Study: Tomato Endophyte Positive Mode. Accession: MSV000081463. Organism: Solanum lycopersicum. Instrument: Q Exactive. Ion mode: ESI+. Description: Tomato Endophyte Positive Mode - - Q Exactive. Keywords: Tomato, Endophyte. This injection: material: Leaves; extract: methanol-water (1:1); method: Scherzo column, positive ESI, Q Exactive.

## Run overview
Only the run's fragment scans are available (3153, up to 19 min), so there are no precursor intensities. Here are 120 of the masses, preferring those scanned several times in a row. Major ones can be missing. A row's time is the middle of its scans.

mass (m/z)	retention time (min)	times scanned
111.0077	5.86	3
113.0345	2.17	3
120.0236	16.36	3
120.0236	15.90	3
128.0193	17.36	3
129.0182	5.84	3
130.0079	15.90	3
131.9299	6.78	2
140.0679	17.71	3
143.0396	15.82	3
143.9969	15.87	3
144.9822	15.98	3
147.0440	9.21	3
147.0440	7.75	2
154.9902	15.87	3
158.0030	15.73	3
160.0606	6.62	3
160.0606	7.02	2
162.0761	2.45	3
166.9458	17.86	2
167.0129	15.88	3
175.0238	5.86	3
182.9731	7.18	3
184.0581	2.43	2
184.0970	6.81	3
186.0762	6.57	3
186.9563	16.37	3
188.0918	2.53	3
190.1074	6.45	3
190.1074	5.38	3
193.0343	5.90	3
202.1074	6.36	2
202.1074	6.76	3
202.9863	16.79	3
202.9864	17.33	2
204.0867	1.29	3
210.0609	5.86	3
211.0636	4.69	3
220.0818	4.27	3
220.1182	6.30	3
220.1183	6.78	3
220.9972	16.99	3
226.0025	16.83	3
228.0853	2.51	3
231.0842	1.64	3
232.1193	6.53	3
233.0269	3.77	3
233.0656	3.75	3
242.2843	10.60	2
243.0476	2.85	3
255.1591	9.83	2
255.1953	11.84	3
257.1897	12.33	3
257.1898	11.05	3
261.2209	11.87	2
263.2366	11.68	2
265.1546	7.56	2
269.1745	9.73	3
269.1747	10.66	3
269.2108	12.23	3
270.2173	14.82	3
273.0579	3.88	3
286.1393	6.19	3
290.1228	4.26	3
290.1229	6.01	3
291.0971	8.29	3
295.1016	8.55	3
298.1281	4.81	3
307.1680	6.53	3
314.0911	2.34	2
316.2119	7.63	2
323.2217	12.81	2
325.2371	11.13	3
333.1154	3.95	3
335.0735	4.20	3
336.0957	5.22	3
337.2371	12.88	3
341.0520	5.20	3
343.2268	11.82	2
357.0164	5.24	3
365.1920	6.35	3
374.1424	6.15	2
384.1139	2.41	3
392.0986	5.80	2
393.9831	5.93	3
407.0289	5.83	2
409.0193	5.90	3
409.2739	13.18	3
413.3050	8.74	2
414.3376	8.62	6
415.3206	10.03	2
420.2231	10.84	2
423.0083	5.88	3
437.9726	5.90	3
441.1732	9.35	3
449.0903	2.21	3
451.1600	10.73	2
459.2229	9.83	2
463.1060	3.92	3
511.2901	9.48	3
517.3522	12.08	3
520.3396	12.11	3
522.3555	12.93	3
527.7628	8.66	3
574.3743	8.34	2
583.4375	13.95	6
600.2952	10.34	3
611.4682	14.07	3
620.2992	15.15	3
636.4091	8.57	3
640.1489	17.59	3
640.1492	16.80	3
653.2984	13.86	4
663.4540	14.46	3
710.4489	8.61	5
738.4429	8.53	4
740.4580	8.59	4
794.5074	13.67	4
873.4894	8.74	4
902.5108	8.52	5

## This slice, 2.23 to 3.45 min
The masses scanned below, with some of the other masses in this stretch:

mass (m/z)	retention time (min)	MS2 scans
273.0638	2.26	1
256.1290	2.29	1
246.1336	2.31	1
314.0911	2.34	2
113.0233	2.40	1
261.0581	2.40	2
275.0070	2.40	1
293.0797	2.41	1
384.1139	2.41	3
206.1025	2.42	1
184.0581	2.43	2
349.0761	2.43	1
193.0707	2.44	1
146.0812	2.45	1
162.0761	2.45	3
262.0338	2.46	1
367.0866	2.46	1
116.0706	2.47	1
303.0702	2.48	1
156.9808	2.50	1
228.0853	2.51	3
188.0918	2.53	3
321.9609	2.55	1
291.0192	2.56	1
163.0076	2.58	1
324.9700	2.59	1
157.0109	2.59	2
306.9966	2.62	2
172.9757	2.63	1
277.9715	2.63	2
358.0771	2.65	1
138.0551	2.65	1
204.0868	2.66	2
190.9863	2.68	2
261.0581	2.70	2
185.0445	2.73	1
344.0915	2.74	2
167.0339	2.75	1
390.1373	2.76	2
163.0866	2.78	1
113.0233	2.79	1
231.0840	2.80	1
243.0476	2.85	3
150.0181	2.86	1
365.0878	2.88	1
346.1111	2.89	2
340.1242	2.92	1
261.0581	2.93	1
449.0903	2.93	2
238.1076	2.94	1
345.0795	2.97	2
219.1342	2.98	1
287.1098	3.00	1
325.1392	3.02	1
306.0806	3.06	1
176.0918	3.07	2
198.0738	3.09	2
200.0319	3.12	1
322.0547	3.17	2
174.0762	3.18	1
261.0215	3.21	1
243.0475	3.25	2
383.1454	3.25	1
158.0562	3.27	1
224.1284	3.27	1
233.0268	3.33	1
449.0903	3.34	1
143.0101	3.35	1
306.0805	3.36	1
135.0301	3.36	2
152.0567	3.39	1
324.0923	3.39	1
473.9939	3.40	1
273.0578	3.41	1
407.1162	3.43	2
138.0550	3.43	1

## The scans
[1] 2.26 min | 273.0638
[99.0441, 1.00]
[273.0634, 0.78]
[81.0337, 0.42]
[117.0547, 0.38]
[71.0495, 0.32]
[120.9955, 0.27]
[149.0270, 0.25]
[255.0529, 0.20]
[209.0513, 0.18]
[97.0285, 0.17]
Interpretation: Ion C8H17O8S+, likely [M+H]+ of C8H16O8S; structure open. Likely class: Organooxygen compounds.
Peaks:
  71.0495 C4H7O+
  81.0337 C5H5O+
  97.0285 C5H5O2+
  99.0441 C5H7O2+
  117.0547 C5H9O3+
  120.9955 C3H5O3S+
  149.0270 C5H9O3S+
  255.0529 C8H15O7S+ loss of H2O
  273.0634 C8H17O8S+ precursor
Possible structures for C8H16O8S [M+H]+ (probability):
  O=C(O)C(O)CS(=O)CC(O)C(O)C(O)CO (in silico) 17%
  other 83%

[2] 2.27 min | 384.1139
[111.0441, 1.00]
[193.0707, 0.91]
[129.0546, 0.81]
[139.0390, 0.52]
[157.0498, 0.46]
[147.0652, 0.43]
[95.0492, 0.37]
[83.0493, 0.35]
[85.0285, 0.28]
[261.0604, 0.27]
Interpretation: Ion formula C13H22NO12+; adduct and structure open.
Peaks:
  83.0493 C5H7O+
  85.0285 C4H5O2+
  95.0492 C6H7O+
  111.0441 C6H7O2+
  129.0546 C6H9O3+
  139.0390 C7H7O3+
  147.0652 C6H11O4+
  157.0498 C7H9O4+
  193.0707 C7H13O6+
  261.0604 C10H13O8+

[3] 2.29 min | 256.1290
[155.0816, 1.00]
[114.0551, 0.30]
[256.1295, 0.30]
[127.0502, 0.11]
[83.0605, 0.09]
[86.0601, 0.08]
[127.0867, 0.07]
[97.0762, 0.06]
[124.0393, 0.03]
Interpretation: Ion formula C11H18N3O4+; adduct and structure open. Likely class: Carboxylic acids and derivatives.
Peaks:
  83.0605 C4H7N2+
  86.0601 C4H8NO+
  97.0762 C5H9N2+
  114.0551 C5H8NO2+
  127.0502 C5H7N2O2+
  127.0867 C6H11N2O+
  155.0816 C7H11N2O2+
  256.1295 C11H18N3O4+ precursor

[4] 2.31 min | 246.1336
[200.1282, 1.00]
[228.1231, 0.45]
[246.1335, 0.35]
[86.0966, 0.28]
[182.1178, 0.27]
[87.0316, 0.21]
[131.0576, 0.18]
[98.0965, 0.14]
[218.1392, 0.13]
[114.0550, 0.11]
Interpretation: Ion formula C11H20NO5+; adduct and structure open. Likely class: Carboxylic acids and derivatives.
Peaks:
  86.0966 C5H12N+
  98.0965 C6H12N+
  114.0550 C5H8NO2+
  182.1178 C10H16NO2+ loss of CH2O2 + H2O
  200.1282 C10H18NO3+ loss of CH2O2
  218.1392 C10H20NO4+ loss of CO
  228.1231 C11H18NO4+ loss of H2O
  246.1335 C11H20NO5+ precursor

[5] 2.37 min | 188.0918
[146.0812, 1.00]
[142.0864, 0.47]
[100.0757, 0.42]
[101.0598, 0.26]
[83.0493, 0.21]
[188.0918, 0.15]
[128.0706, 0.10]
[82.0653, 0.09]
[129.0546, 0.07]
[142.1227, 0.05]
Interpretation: Ion formula C8H14NO4+; adduct and structure open.
Peaks:
  82.0653 C5H8N+
  83.0493 C5H7O+
  100.0757 C5H10NO+ loss of C3H4O3
  101.0598 C5H9O2+ loss of C3H5NO2
  128.0706 C6H10NO2+ loss of C2H4O2
  129.0546 C6H9O3+ loss of C2H5NO
  142.0864 C7H12NO2+ loss of CH2O2
  146.0812 C6H12NO3+ loss of C2H2O
  188.0918 C8H14NO4+ precursor

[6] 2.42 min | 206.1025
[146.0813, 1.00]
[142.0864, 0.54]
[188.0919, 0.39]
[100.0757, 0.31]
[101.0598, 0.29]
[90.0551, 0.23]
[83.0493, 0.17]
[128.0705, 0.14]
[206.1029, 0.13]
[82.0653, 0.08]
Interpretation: Ion formula C8H16NO5+; adduct and structure open.
Peaks:
  82.0653 C5H8N+
  83.0493 C5H7O+
  90.0551 C3H8NO2+
  100.0757 C5H10NO+
  101.0598 C5H9O2+
  128.0705 C6H10NO2+ loss of C2H6O3
  142.0864 C7H12NO2+ loss of CH2O2 + H2O
  146.0813 C6H12NO3+ loss of C2H4O2
  188.0919 C8H14NO4+ loss of H2O
  206.1029 C8H16NO5+ precursor

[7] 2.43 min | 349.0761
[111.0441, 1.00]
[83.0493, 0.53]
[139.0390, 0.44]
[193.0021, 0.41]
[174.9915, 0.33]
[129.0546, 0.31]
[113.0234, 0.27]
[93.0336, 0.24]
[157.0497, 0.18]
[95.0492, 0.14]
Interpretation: Ion C13H17O11+, likely [M+H]+ of C13H16O11; structure open.
Peaks:
  83.0493 C5H7O+
  93.0336 C6H5O+
  95.0492 C6H7O+
  111.0441 C6H7O2+
  113.0234 C5H5O3+
  129.0546 C6H9O3+
  139.0390 C7H7O3+
  157.0497 C7H9O4+

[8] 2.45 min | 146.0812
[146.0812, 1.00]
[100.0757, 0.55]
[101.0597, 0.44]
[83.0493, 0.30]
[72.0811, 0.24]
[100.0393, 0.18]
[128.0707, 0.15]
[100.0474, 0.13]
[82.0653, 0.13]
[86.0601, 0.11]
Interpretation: Ion formula C6H12NO3+; adduct and structure open. May be an in-source fragment.
Peaks:
  72.0811 C4H10N+ loss of C2H2O3
  82.0653 C5H8N+ loss of CH2O2 + H2O
  83.0493 C5H7O+ loss of CH5NO2
  86.0601 C4H8NO+ loss of C2H4O2
  100.0393 C4H6NO2+ loss of C2H6O
  100.0757 C5H10NO+ loss of CH2O2
  101.0597 C5H9O2+ loss of CH3NO
  128.0707 C6H10NO2+ loss of H2O
  146.0812 C6H12NO3+ precursor

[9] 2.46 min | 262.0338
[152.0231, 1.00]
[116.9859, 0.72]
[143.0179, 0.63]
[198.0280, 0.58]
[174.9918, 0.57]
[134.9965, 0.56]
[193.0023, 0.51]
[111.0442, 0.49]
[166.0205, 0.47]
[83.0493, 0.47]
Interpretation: By mass alone: 111.0442 C6H7O2+, 83.0493 C5H7O+. No formula scored well. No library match.

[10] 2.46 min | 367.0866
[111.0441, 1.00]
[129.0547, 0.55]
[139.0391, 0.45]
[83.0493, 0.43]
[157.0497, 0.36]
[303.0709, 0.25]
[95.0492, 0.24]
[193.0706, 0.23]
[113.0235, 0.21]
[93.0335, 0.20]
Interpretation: Best ion formula, uncertain: C13H19O12+. Another ion of the same compound would help confirm this.
Peaks:
  83.0493 C5H7O+
  93.0335 C6H5O+
  95.0492 C6H7O+
  111.0441 C6H7O2+
  113.0235 C5H5O3+
  129.0547 C6H9O3+
  139.0391 C7H7O3+
  157.0497 C7H9O4+
  193.0706 C7H13O6+
  303.0709 C12H15O9+ loss of CH2O2 + H2O

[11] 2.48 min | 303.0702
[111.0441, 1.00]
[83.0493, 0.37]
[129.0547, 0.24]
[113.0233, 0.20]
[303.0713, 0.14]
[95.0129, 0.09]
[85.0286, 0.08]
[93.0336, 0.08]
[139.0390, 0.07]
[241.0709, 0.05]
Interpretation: Best ion formula, uncertain: C12H15O9+.
Peaks:
  83.0493 C5H7O+
  85.0286 C4H5O2+
  93.0336 C6H5O+
  95.0129 C5H3O2+
  111.0441 C6H7O2+
  113.0233 C5H5O3+
  129.0547 C6H9O3+
  139.0390 C7H7O3+
  241.0709 C11H13O6+ loss of CH2O3
  303.0713 C12H15O9+ precursor

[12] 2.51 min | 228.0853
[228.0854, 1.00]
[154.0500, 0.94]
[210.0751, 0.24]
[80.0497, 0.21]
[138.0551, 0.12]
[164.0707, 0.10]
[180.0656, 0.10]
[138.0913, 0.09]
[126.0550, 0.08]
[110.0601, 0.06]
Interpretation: Ion formula C10H14NO5+; adduct and structure open.
Peaks:
  80.0497 C5H6N+
  110.0601 C6H8NO+
  126.0550 C6H8NO2+
  138.0551 C7H8NO2+ loss of C3H6O3
  138.0913 C8H12NO+ loss of C2H2O4
  154.0500 C7H8NO3+ loss of C3H6O2
  164.0707 C9H10NO2+ loss of CH2O2 + H2O
  180.0656 C9H10NO3+ loss of CH4O2
  228.0854 C10H14NO5+ precursor

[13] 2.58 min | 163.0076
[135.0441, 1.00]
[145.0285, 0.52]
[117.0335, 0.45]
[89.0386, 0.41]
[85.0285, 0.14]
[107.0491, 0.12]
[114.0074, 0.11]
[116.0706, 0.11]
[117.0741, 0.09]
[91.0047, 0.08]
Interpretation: By mass alone: 89.0386 C7H5+, 85.0285 C4H5O2+. No formula scored well. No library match.

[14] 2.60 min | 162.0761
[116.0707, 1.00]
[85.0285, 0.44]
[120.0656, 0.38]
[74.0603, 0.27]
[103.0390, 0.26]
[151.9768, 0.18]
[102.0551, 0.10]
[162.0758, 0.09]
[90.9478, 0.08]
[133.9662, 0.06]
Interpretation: Ion C6H12NO4+, likely [M+H]+ of C6H11NO4; structure open.
Peaks:
  74.0603 C3H8NO+ loss of C3H4O3
  85.0285 C4H5O2+ loss of C2H7NO2
  102.0551 C4H8NO2+ loss of C2H4O2
  103.0390 C4H7O3+ loss of C2H5NO
  116.0707 C5H10NO2+ loss of CH2O2
  120.0656 C4H10NO3+ loss of C2H2O
  162.0758 C6H12NO4+ precursor

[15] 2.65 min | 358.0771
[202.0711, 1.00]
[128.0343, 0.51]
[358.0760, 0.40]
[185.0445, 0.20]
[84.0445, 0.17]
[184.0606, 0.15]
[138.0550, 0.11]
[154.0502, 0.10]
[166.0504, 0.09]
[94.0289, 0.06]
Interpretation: Best ion formula, uncertain: C14H16NO10+.
Peaks:
  84.0445 C4H6NO+
  94.0289 C5H4NO+
  128.0343 C5H6NO3+
  138.0550 C7H8NO2+
  154.0502 C7H8NO3+
  166.0504 C8H8NO3+
  184.0606 C8H10NO4+
  185.0445 C8H9O5+
  202.0711 C8H12NO5+
  358.0760 C14H16NO10+ precursor

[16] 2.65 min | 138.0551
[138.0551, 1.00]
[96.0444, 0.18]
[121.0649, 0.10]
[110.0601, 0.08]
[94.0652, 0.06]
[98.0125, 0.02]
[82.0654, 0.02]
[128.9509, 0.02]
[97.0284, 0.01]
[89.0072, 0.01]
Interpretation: Ion formula C7H8NO2+; adduct and structure open.
Peaks:
  82.0654 C5H8N+ loss of C2O2
  94.0652 C6H8N+ loss of CO2
  96.0444 C5H6NO+ loss of C2H2O
  97.0284 C5H5O2+ loss of C2H3N
  110.0601 C6H8NO+ loss of CO
  138.0551 C7H8NO2+ precursor

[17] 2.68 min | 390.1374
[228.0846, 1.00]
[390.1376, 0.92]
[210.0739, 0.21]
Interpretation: Ion C14H25NNaO10+, likely [M+Na]+ of C14H25NO10; structure open.
Peaks:
  210.0739 C8H13NNaO4+
  228.0846 C8H15NNaO5+
  390.1376 C14H25NNaO10+ precursor

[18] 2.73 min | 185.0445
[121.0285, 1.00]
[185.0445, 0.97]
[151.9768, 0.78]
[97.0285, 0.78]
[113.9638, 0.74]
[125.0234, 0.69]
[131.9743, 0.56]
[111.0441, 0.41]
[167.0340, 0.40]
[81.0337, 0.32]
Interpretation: Ion formula C8H9O5+; adduct and structure open.
Peaks:
  81.0337 C5H5O+
  97.0285 C5H5O2+ loss of C3H4O3
  111.0441 C6H7O2+ loss of C2H2O3
  121.0285 C7H5O2+ loss of CH2O2 + H2O
  125.0234 C6H5O3+ loss of C2H4O2
  167.0340 C8H7O4+ loss of H2O
  185.0445 C8H9O5+ precursor

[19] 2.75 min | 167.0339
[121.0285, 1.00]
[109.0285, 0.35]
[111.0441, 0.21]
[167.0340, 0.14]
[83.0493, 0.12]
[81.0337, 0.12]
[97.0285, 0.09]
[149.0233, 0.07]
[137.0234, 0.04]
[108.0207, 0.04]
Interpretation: Ion formula C8H7O4+; adduct and structure open.
Peaks:
  81.0337 C5H5O+ loss of C3H2O3
  83.0493 C5H7O+ loss of C3O3
  97.0285 C5H5O2+ loss of C3H2O2
  109.0285 C6H5O2+ loss of C2H2O2
  111.0441 C6H7O2+ loss of C2O2
  121.0285 C7H5O2+ loss of CH2O2
  137.0234 C7H5O3+ loss of CH2O
  149.0233 C8H5O3+ loss of H2O
  167.0340 C8H7O4+ precursor

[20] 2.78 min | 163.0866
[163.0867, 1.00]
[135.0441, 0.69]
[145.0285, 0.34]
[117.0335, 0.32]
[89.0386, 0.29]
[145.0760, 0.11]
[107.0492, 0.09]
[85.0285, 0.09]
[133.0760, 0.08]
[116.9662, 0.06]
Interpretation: Ion C9H11N2O+, likely [M+H]+ of C9H10N2O; structure open.

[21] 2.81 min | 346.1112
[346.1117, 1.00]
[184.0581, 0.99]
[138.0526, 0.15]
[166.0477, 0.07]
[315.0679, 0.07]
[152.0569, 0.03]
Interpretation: Ion C12H21NNaO9+, likely [M+Na]+ of C12H21NO9; structure open.
Peaks:
  138.0526 C5H9NNaO2+
  166.0477 C6H9NNaO3+
  184.0581 C6H11NNaO4+
  315.0679 C11H16NaO9+ loss of CH5N
  346.1117 C12H21NNaO9+ precursor

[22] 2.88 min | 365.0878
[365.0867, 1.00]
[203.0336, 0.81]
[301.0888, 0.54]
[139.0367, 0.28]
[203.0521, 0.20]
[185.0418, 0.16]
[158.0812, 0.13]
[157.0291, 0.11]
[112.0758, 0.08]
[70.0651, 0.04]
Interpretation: Ion C12H22NaO9S+, likely [M+Na]+ of C12H22O9S; structure open. Likely class: Fatty Acyls.
Peaks:
  139.0367 C5H8NaO3+
  203.0521 C6H12NaO6+
  301.0888 C11H18NaO8+ loss of CH4OS
  365.0867 C12H22NaO9S+ precursor
Possible structures for C12H22O9S [M+Na]+ (probability):
  C[S+]([O-])CCCC(OC1OC(CO)C(O)C(O)C1O)C(=O)O (in silico) 11%
  other 89%

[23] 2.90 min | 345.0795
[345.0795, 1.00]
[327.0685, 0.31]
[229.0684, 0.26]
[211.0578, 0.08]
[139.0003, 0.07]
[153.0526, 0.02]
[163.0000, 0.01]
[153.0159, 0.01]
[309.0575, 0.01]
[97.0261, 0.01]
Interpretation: Ion C12H18NaO10+, likely [M+Na]+ of C12H18O10; structure open.
Peaks:
  139.0003 C4H4NaO4+
  153.0159 C5H6NaO4+
  153.0526 C6H10NaO3+
  163.0000 C6H4NaO4+
  211.0578 C8H12NaO5+
  229.0684 C8H14NaO6+
  327.0685 C12H16NaO9+ loss of H2O
  345.0795 C12H18NaO10+ precursor
Possible structures for C12H18O10 [M+Na]+ (probability):
  Lepidimoic acid, CC1OC(O)C(OC2OC(C(=O)O)=CC(O)C2O)C(O)C1O 37%
  CC(O)C(O)C(O)C(C=O)OC1OC(C(=O)O)=CC(O)C1O 14%
  CC(O)C1OC(O)C(OC2OC(C(=O)O)=CC(O)C2O)C1O 4%
  other 45%

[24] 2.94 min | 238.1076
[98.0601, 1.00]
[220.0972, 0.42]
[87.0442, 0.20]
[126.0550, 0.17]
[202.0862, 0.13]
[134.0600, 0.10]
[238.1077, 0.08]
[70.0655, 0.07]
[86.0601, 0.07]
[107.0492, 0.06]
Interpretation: Ion C12H16NO4+, likely [M+H]+ of C12H15NO4; structure open.
Peaks:
  70.0655 C4H8N+
  86.0601 C4H8NO+
  87.0442 C4H7O2+
  98.0601 C5H8NO+
  107.0492 C7H7O+
  126.0550 C6H8NO2+
  134.0600 C8H8NO+
  202.0862 C12H12NO2+ loss of 2 H2O
  220.0972 C12H14NO3+ loss of H2O
  238.1077 C12H16NO4+ precursor
Possible structures for C12H15NO4 [M+H]+ (probability):
  O=C(O)CCCNCC(=O)c1ccc(O)cc1 (in silico) 18%
  other 82%

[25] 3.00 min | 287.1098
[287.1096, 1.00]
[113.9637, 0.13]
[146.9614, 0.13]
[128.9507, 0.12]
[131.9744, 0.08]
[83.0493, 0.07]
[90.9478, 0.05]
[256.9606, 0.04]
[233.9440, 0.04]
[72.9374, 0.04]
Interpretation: Probably not a sample metabolite as such: iron adduct ion, FeC16H23O+.

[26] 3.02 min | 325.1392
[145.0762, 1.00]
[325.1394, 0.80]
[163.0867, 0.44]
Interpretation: Ion C15H21N2O6+, likely [M+H]+ of C15H20N2O6; structure open. Likely class: Organooxygen compounds.
Peaks:
  145.0762 C9H9N2+
  163.0867 C9H11N2O+
  325.1394 C15H21N2O6+ precursor
Possible structures for C15H20N2O6 [M+H]+ (probability):
  Cc1ccc2nc(COC3OC(CO)C(O)C(O)C3O)[nH]c2c1 (in silico) 14%
  other 86%

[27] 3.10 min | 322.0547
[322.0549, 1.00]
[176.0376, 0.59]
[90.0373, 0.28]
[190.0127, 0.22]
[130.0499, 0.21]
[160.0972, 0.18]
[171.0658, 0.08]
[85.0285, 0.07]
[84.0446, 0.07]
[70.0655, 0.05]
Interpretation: Losses from the precursor: C5H8O4 to 190.0127. By mass alone: 130.0499 C5H8NO3+, 85.0285 C4H5O2+, 84.0446 C4H6NO+, 70.0655 C4H8N+. Ranked ion formulas (unconfirmed): C15H13FNO4S+ 0.20. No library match.

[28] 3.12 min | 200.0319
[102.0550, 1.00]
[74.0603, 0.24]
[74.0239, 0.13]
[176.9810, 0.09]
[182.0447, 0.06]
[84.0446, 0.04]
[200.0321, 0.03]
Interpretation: Likely o-phosphohomoserine, NC(CCOP(=O)(O)O)C(=O)O (C4H10NO6P, [M+H]+).
Peaks:
  74.0239 C2H4NO2+
  74.0603 C3H8NO+
  84.0446 C4H6NO+
  102.0550 C4H8NO2+ (piece *CCC(N)C(=O)O)
  200.0321 C4H11NO6P+ precursor
Possible structures for C4H10NO6P [M+H]+ (probability):
  o-phosphohomoserine, NC(CCOP(=O)(O)O)C(=O)O 73%
  phosphono (2S)-2-amino-4-hydroxybutanoate, NC(CCO)C(=O)OP(=O)(O)O 4%
  other 23%

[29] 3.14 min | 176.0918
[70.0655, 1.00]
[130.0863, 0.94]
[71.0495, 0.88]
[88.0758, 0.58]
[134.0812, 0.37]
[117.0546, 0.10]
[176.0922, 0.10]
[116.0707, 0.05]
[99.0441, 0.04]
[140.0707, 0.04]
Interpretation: Ion C7H14NO4+, likely [M+H]+ of C7H13NO4; structure open.
Peaks:
  70.0655 C4H8N+
  71.0495 C4H7O+
  88.0758 C4H10NO+ loss of C3H4O3
  99.0441 C5H7O2+ loss of C2H7NO2
  116.0707 C5H10NO2+ loss of C2H4O2
  117.0546 C5H9O3+ loss of C2H5NO
  130.0863 C6H12NO2+ loss of CH2O2
  134.0812 C5H12NO3+ loss of C2H2O
  176.0922 C7H14NO4+ precursor
Possible structures for C7H13NO4 [M+H]+ (probability):
  5-acetamido-2-hydroxypentanoic acid, CC(=O)NCCCC(O)C(=O)O 11%
  2-acetamido-5-hydroxypentanoic acid, CC(=O)NC(CCCO)C(=O)O (in silico) 7%
  other 82%

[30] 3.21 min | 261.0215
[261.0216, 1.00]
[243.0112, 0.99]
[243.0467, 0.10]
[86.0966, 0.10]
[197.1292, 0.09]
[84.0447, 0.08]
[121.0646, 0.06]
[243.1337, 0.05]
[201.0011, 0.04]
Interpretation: Losses from the precursor: H2O to 243.0112. No formula scored well. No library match.

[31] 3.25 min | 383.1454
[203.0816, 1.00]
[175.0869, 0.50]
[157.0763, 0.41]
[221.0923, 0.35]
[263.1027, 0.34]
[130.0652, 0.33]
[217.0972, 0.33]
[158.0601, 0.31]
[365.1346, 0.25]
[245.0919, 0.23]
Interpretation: Ion C17H23N2O8+, likely [M+H]+ of C17H22N2O8; structure open.
Peaks:
  130.0652 C9H8N+
  157.0763 C10H9N2+
  158.0601 C10H8NO+
  175.0869 C10H11N2O+
  203.0816 C11H11N2O2+
  217.0972 C12H13N2O2+
  221.0923 C11H13N2O3+
  245.0919 C13H13N2O3+
  263.1027 C13H15N2O4+
  365.1346 C17H21N2O7+ loss of H2O

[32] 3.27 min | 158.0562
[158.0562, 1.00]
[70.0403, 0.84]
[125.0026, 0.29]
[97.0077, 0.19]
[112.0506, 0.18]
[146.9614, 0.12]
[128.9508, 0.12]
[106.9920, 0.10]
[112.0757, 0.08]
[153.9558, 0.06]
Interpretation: Ion C5H8N3O3+, likely [M+H]+ of C5H7N3O3; structure open.
Peaks:
  112.0506 C4H6N3O+ loss of CH2O2
  158.0562 C5H8N3O3+ precursor
Possible structures for C5H7N3O3 [M+H]+ (probability):
  2-hydroxy-3-(1,2,4-triazol-1-yl)propanoic acid, O=C(O)C(O)Cn1cncn1 21%
  other 79%

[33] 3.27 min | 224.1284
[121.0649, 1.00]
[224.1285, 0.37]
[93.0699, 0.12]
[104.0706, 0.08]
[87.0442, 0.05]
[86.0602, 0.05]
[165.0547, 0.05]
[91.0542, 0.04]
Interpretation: Ion formula C12H18NO3+; adduct and structure open.
Peaks:
  86.0602 C4H8NO+
  87.0442 C4H7O2+
  91.0542 C7H7+
  93.0699 C7H9+
  104.0706 C4H10NO2+
  121.0649 C8H9O+
  165.0547 C9H9O3+ loss of C3H9N
  224.1285 C12H18NO3+ precursor

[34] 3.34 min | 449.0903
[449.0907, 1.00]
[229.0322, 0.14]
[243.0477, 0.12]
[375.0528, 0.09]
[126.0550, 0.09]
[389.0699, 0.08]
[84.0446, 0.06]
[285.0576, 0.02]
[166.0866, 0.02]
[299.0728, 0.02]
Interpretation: Ion C15H22NaO14+, likely [M+Na]+ of C15H22O14; structure open.
Peaks:
  229.0322 C7H10NaO7+
  243.0477 C8H12NaO7+
  285.0576 C10H14NaO8+
  299.0728 C11H16NaO8+
  375.0528 C12H16NaO12+ loss of C3H6O2
  389.0699 C13H18NaO12+ loss of C2H4O2
  449.0907 C15H22NaO14+ precursor

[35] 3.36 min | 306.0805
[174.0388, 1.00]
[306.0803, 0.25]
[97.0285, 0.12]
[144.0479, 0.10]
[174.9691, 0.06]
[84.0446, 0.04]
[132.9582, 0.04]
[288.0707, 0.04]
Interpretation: Ion C10H13N5NaO5+, likely [M+Na]+ of C10H13N5O5; structure open.
Peaks:
  84.0446 C4H6NO+
  97.0285 C5H5O2+
  174.0388 C5H5N5NaO+
  306.0803 C10H13N5NaO5+ precursor
Possible structures for C10H13N5O5 [M+Na]+ (probability):
  Guanosine, Nc1nc2c(ncn2C2OC(CO)C(O)C2O)c(=O)[nH]1 32%
  other 68%

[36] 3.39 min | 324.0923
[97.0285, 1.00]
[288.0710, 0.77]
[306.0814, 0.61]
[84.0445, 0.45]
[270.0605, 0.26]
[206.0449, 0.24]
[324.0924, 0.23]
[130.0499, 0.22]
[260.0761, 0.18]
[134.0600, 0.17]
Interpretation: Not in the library, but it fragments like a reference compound (O=CC(NC(CCC(=O)O)C(=O)O)C(O)C(O)C(O)CO) offset by +13.9793 = +O -H2. Ion C11H18NO10+, neutral C11H17NO10. The link is tentative.
Peaks:
  84.0445 C4H6NO+
  97.0285 C5H5O2+
  130.0499 C5H8NO3+
  206.0449 C10H8NO4+
  260.0761 C10H14NO7+ loss of CH2O2 + H2O
  270.0605 C11H12NO7+ loss of 3 H2O
  288.0710 C11H14NO8+ loss of 2 H2O
  306.0814 C11H16NO9+ loss of H2O
  324.0924 C11H18NO10+ precursor

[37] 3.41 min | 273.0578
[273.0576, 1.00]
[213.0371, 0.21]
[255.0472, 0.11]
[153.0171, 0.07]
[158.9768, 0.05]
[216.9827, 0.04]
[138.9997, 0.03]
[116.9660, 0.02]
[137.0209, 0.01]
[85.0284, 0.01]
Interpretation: Ion C9H14NaO8+, likely [M+Na]+ of C9H14O8; structure open.
Peaks:
  85.0284 C4H5O2+
  137.0209 C5H6NaO3+
  138.9997 C4H4NaO4+
  213.0371 C7H10NaO6+ loss of C2H4O2
  255.0472 C9H12NaO7+ loss of H2O
  273.0576 C9H14NaO8+ precursor

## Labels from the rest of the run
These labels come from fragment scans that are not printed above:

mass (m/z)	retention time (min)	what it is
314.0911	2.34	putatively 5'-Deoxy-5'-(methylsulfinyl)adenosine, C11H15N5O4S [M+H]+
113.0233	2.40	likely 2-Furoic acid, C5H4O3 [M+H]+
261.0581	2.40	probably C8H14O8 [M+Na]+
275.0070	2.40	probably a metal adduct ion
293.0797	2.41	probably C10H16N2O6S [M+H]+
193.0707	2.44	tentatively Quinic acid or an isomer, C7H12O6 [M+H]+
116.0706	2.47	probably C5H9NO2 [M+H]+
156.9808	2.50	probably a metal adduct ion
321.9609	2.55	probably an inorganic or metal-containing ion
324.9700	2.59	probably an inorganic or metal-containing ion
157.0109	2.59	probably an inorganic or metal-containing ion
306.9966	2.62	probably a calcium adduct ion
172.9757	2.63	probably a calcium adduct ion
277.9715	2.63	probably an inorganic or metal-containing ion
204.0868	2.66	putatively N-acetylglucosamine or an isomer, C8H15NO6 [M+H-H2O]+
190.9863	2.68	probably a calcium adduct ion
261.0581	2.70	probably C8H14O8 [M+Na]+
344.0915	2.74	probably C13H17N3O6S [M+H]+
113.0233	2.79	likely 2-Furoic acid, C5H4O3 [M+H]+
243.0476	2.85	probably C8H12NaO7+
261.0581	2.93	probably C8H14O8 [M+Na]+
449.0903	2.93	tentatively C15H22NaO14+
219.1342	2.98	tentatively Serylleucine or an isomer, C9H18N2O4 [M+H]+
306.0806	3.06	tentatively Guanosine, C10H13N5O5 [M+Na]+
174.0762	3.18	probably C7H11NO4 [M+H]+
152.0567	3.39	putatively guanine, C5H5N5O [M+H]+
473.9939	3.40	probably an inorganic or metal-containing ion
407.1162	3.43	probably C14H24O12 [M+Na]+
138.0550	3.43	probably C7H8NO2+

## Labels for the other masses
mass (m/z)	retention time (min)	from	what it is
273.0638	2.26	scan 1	probably C8H16O8S [M+H]+
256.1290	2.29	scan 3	C11H18N3O4+
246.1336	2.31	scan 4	C11H20NO5+
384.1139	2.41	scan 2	C13H22NO12+
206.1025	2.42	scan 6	C8H16NO5+
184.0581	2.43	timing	probably [M+Na]+ of the molecule that gives 162.0761 (C6H11NO4)
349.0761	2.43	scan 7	probably C13H16O11 [M+H]+
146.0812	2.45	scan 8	C6H12NO3+
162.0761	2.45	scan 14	probably C6H11NO4 [M+H]+
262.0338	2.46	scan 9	not assigned
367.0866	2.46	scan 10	tentatively C13H19O12+
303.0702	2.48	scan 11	tentatively C12H15O9+
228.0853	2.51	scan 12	C10H14NO5+
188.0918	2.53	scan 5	C8H14NO4+
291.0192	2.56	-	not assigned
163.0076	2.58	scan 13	not assigned
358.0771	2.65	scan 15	tentatively C14H16NO10+
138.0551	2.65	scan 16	C7H8NO2+
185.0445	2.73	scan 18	C8H9O5+
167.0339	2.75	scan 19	C8H7O4+
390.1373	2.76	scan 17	probably C14H25NO10 [M+Na]+
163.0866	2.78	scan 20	probably C9H10N2O [M+H]+
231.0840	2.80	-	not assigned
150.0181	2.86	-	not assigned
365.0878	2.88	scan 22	probably C12H22O9S [M+Na]+
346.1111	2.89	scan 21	probably C12H21NO9 [M+Na]+
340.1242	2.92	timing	probably [M+NH4]+ of the molecule that gives 345.0795 (C12H18O10)
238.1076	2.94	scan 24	probably C12H15NO4 [M+H]+
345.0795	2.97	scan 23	probably C12H18O10 [M+Na]+
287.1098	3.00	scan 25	probably an iron adduct ion
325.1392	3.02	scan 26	probably C15H20N2O6 [M+H]+
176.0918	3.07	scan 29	probably C7H13NO4 [M+H]+
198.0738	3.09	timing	probably [M+Na]+ of the molecule that gives 176.0918 (C7H13NO4)
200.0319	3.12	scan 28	likely o-phosphohomoserine, C4H10NO6P [M+H]+
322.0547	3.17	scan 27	not assigned
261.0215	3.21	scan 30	not assigned
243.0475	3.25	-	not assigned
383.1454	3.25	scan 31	probably C17H22N2O8 [M+H]+
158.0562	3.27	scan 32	probably C5H7N3O3 [M+H]+
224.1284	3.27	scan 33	C12H18NO3+
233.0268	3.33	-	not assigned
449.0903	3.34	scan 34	probably C15H22O14 [M+Na]+
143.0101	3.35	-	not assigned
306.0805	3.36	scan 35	probably C10H13N5O5 [M+Na]+
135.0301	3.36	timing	probably [M+H-NH3]+ of the molecule that gives 152.0567 (putatively guanine)
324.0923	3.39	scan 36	C11H18NO10+
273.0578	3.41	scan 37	probably C9H14O8 [M+Na]+

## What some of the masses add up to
- At 2.45 min, 2 masses probably come from one molecule, C6H11NO4: 162.0761 [M+H]+ and 184.0581 [M+Na]+.
- At 2.97 min, 2 masses probably come from one molecule, C12H18O10: 345.0795 [M+Na]+ and 340.1242 [M+NH4]+.
- At 3.07 min, 2 masses probably come from one molecule, C7H13NO4: 176.0918 [M+H]+ and 198.0738 [M+Na]+.
- At 3.39 min, 2 masses probably come from one molecule, putatively guanine (C5H5N5O): 152.0567 [M+H]+ and 135.0301 [M+H-NH3]+.